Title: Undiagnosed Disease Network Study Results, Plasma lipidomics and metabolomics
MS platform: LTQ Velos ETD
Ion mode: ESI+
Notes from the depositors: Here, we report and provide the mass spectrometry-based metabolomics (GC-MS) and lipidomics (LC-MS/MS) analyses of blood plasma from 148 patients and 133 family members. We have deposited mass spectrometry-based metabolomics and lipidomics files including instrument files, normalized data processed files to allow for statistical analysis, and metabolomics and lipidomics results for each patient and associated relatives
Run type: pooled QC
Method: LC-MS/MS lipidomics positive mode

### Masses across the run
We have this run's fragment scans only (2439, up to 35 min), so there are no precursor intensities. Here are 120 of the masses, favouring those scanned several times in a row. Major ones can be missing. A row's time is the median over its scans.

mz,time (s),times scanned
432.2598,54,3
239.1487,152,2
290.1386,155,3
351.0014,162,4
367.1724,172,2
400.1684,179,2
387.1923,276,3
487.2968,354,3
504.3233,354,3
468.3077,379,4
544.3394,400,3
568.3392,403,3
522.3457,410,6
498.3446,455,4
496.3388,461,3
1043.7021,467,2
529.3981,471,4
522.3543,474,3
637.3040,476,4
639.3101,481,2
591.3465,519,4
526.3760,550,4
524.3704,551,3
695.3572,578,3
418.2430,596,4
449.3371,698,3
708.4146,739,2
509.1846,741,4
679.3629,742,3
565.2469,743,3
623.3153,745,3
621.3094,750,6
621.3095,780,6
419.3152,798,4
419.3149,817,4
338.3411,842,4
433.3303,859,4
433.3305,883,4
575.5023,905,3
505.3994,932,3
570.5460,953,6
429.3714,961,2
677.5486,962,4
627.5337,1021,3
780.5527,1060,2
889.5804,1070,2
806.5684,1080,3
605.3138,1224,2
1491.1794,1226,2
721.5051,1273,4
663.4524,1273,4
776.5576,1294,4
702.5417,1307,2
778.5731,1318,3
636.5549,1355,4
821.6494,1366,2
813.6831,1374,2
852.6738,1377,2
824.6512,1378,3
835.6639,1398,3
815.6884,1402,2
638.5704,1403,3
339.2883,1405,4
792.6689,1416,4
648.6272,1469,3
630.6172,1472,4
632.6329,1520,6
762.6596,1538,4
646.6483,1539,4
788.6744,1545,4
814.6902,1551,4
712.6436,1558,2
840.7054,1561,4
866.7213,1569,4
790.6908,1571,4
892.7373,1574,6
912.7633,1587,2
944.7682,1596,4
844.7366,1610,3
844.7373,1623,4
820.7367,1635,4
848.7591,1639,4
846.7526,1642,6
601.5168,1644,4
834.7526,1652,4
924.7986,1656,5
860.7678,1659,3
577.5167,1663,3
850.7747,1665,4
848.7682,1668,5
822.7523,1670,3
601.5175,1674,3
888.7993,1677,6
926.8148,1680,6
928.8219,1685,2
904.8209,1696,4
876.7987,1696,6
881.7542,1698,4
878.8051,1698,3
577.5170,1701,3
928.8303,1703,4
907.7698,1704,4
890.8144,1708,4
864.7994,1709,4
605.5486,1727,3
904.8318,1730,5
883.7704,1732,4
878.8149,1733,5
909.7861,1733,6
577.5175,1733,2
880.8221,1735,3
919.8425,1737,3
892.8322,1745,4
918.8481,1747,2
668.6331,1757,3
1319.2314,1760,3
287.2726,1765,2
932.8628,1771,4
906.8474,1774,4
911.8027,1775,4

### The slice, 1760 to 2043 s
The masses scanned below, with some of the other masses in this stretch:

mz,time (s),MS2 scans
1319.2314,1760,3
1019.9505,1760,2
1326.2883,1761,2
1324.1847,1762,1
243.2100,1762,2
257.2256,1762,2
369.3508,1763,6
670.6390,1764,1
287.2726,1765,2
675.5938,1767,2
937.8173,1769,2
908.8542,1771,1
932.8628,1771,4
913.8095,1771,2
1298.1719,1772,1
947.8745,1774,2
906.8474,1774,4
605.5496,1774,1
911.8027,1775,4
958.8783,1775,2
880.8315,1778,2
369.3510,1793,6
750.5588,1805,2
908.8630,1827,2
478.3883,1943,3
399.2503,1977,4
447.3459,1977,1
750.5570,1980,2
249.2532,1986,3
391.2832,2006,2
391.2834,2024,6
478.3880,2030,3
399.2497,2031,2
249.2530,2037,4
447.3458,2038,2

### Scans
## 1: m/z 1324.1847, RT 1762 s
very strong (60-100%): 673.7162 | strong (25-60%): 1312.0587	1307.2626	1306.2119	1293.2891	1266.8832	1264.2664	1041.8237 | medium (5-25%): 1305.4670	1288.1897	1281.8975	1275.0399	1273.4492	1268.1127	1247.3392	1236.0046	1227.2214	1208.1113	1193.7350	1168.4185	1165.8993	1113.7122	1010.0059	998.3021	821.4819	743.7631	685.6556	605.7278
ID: Ion formula C90H156NaO4+; adduct and structure open. Another ion of the same compound would help confirm this.

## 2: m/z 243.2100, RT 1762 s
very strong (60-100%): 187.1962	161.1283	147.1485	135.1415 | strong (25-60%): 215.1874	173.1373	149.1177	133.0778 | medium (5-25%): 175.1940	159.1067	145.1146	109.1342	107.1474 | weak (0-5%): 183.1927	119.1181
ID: Ion formula C18H27+; adduct and structure open. This scan alone may not settle the call. Some main peaks are unassigned, so the spectrum may be mixed.

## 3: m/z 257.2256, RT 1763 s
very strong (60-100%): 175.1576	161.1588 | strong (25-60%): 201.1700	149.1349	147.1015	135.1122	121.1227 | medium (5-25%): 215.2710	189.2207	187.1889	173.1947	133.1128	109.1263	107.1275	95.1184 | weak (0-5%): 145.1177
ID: Ion formula C19H29+; adduct and structure open. This scan alone may not settle the call. Some main peaks are unassigned, so the spectrum may be mixed.

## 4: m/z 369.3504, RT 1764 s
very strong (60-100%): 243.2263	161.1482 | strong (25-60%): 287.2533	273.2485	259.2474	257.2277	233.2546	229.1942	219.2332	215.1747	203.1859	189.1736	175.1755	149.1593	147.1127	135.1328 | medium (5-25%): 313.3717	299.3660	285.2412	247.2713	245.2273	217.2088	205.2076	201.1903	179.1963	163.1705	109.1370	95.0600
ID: Best ion formula, uncertain: C27H45+. This scan alone may not settle the call. Some main peaks are unassigned, so the spectrum may be mixed.

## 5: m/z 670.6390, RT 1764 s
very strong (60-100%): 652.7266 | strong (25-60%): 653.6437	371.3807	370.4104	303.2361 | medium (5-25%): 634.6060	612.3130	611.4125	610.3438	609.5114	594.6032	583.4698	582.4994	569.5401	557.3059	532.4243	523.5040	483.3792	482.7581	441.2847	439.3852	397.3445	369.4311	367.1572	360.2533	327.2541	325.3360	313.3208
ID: Best ion formula, uncertain: C45H82NO2+. What was isolated is the M+2 isotope of that ion.

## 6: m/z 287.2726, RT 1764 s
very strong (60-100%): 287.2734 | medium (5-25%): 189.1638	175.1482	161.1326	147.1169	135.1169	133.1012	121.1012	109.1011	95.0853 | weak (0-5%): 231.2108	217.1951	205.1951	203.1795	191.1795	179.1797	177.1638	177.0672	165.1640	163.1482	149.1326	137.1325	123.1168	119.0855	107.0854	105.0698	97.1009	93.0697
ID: Ion formula C21H35+; adduct and structure open.

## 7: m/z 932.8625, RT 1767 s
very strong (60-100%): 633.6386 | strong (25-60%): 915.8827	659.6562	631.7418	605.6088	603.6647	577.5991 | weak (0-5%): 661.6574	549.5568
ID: Best ion formula, uncertain: C59H114NO6+. Class: Glycerolipids.

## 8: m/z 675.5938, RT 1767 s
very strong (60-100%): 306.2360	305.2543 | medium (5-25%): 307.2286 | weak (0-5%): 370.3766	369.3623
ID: Best ion formula, uncertain: C45H78NaO2+. What was isolated is the M+2 isotope of that ion.

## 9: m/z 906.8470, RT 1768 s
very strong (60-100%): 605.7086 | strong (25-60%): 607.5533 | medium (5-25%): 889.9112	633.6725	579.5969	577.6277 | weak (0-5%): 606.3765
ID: Ion formula C57H112NO6+; adduct and structure open.

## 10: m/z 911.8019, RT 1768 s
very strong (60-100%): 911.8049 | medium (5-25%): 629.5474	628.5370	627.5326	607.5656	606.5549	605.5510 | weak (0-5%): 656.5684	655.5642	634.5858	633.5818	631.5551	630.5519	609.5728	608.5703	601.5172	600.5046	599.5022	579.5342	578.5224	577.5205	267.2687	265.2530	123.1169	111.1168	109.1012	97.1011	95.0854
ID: Likely formula C57H108O6 ([M+Na]+, ion C57H108NaO6+).

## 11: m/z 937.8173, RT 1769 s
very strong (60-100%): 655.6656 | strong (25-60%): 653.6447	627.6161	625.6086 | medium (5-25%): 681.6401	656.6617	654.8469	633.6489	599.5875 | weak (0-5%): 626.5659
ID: Ion formula C59H110NaO6+; adduct and structure open. This scan alone may not settle the call.

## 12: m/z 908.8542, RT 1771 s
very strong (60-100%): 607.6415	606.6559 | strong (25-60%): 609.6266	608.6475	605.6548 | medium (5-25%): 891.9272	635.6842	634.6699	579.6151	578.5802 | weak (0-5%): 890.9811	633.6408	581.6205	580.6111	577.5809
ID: Ion formula C57H112NO6+; adduct and structure open. What was isolated is the M+2 isotope of that ion.

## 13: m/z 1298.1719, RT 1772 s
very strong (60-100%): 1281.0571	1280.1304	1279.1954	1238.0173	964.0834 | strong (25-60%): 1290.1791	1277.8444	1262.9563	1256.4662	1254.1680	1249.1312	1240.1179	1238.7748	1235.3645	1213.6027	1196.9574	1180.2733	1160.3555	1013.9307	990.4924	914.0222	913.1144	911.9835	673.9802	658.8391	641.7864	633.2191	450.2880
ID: Ion formula C90H153O4+; adduct and structure open. Another ion of the same compound would help confirm this.

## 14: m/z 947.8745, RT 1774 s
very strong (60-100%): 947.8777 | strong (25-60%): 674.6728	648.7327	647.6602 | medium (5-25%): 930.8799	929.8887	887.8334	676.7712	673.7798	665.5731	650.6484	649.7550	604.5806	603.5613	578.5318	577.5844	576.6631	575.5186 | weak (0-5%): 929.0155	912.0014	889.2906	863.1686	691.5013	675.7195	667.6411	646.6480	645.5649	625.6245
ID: Best ion formula, uncertain: C59H115N2O6+. Another ion of the same compound would help confirm this.

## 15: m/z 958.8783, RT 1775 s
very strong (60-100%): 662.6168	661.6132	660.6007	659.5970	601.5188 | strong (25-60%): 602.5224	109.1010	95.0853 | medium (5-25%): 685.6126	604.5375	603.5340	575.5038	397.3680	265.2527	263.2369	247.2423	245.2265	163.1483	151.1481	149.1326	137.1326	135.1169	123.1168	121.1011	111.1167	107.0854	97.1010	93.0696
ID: Lipid: TG 58:3 (C61H112O6, [M+NH4]+).

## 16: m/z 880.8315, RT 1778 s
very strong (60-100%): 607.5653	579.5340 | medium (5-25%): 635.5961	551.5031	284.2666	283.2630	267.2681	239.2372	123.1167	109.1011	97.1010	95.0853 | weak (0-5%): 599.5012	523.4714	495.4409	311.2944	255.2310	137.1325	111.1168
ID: triacylglycerol; TG 52:0; C55H106O6; [M+NH4]+.

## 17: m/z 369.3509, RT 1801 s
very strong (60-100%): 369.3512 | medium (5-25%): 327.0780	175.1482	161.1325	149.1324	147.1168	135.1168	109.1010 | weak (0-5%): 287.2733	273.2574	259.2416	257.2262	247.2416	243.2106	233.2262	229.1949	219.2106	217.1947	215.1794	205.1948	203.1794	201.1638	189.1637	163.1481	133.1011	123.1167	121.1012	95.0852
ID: Ion formula C27H45+; adduct and structure open.

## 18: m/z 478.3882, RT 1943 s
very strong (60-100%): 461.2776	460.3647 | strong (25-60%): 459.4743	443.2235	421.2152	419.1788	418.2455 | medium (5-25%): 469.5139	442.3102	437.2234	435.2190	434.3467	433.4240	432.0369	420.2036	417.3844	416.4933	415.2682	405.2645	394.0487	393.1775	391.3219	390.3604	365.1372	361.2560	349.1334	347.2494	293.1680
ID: Best ion formula, uncertain: C29H52NO4+. This scan alone may not settle the call.

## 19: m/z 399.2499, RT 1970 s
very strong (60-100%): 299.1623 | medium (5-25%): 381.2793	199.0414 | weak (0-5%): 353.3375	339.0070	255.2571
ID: Likely Tri(butoxyethyl)phosphate, CCCCOCCOP(=O)(OCCOCCCC)OCCOCCCC (C18H39O7P, [M+H]+). Class: Organic phosphoric acids and derivatives. This scan alone may not settle the call.
Chance of each structure for C18H39O7P [M+H]+:
  0.77 Tri(butoxyethyl)phosphate, CCCCOCCOP(=O)(OCCOCCCC)OCCOCCCC
  0.23 other

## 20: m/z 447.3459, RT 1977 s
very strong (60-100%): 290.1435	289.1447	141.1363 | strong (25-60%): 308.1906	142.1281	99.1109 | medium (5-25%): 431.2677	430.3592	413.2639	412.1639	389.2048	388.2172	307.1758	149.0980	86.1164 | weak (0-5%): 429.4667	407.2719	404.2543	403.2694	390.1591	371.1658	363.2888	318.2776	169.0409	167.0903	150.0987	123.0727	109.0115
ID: Best ion formula, uncertain: C28H47O4+. Some main peaks are unassigned, so the spectrum may be mixed.

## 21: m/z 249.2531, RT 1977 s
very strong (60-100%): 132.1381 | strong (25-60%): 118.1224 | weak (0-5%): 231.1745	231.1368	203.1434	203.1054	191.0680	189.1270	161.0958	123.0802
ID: By mass alone: 132.1381 C7H18NO+, 118.1224 C6H16NO+.

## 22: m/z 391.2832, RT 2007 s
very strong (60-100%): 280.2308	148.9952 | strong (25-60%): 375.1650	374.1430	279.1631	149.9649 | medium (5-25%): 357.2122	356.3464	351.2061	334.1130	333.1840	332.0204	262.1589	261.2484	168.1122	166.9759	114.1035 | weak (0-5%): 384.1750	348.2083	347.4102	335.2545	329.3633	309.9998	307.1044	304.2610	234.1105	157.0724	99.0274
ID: Ion formula C24H39O4+; adduct and structure open. This scan alone may not settle the call. Some main peaks are unassigned, so the spectrum may be mixed.

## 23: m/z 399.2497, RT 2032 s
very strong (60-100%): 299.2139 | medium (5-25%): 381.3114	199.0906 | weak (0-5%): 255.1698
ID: Likely Tri(butoxyethyl)phosphate, CCCCOCCOP(=O)(OCCOCCCC)OCCOCCCC (C18H39O7P, [M+H]+). This scan alone may not settle the call.
Chance of each structure for C18H39O7P [M+H]+:
  0.77 Tri(butoxyethyl)phosphate, CCCCOCCOP(=O)(OCCOCCCC)OCCOCCCC
  0.23 other

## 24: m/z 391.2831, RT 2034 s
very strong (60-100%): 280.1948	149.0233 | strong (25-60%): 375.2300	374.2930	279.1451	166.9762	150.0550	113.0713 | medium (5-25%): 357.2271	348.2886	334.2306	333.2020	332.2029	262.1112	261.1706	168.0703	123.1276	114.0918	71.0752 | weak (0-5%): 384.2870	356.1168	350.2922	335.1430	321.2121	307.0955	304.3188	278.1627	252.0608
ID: Best ion formula, uncertain: C24H39O4+. Some main peaks are unassigned, so the spectrum may be mixed.

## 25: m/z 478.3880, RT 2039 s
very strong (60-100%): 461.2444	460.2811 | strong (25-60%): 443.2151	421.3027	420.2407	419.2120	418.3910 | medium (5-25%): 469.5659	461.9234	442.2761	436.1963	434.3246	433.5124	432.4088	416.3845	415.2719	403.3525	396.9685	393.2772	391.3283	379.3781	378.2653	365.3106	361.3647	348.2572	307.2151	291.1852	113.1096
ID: Best ion formula, uncertain: C29H52NO4+.

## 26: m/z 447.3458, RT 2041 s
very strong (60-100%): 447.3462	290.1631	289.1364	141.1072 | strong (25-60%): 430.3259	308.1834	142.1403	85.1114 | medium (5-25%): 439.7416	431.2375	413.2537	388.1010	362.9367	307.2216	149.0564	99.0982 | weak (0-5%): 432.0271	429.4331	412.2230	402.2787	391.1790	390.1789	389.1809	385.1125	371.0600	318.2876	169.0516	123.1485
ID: Best ion formula, uncertain: C28H47O4+. This scan alone may not settle the call. Some main peaks are unassigned, so the spectrum may be mixed.

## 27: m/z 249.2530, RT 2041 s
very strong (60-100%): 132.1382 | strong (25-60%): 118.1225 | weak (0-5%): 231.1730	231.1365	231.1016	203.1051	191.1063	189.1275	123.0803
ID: By mass alone: 132.1382 C7H18NO+, 118.1225 C6H16NO+.

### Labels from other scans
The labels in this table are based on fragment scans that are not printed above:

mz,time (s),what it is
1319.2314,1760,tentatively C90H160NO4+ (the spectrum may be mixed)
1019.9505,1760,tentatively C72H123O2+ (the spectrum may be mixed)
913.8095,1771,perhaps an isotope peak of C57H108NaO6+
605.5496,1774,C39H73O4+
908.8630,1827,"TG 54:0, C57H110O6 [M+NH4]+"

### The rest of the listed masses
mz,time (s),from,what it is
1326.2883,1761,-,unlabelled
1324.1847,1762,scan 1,probably C90H156NaO4+
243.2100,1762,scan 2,probably C18H27+ (the spectrum may be mixed)
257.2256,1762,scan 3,probably C19H29+ (the spectrum may be mixed)
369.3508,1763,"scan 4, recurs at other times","tentatively C27H45+ (the spectrum may be mixed) (perhaps background, or a peak's tail)"
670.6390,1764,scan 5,perhaps an isotope peak of C45H82NO2+
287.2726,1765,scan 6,C21H35+
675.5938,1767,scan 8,perhaps an isotope peak of C45H78NaO2+
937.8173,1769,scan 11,probably C59H110NaO6+
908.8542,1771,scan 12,perhaps an isotope peak of C57H112NO6+
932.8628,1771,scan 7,tentatively C59H114NO6+
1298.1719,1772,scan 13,probably C90H153O4+
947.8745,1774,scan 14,tentatively C59H115N2O6+
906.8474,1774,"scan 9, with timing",probably [M+NH4]+ of the molecule that gives 911.8027 (C57H108O6)
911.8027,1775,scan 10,probably C57H108O6 [M+Na]+
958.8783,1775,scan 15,"TG 58:3, C61H112O6 [M+NH4]+"
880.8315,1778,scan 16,"TG 52:0, C55H106O6 [M+NH4]+"
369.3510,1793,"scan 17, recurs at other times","C27H45+ (perhaps background, or a peak's tail)"
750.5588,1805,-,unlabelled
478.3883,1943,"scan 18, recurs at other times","tentatively C29H52NO4+ (perhaps background, or a peak's tail)"
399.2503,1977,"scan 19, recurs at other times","likely Tri(butoxyethyl)phosphate, C18H39O7P [M+H]+, usually a lab contaminant (perhaps background, or a peak's tail)"
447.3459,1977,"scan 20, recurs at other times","tentatively C28H47O4+ (the spectrum may be mixed) (perhaps background, or a peak's tail)"
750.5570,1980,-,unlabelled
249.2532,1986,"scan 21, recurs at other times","unlabelled (perhaps background, or a peak's tail)"
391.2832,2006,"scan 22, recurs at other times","probably C24H39O4+ (the spectrum may be mixed) (perhaps background, or a peak's tail)"
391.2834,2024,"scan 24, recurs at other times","tentatively C24H39O4+ (the spectrum may be mixed) (perhaps background, or a peak's tail)"
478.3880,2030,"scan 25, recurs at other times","tentatively C29H52NO4+ (perhaps background, or a peak's tail)"
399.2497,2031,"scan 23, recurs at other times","likely Tri(butoxyethyl)phosphate, C18H39O7P [M+H]+, usually a lab contaminant (perhaps background, or a peak's tail)"
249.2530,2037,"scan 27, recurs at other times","unlabelled (perhaps background, or a peak's tail)"
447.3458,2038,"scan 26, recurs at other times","tentatively C28H47O4+ (the spectrum may be mixed) (perhaps background, or a peak's tail)"

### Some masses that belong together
- At 1775 s, 2 masses probably come from one molecule, C57H108O6: 911.8027 [M+Na]+ and 906.8474 [M+NH4]+.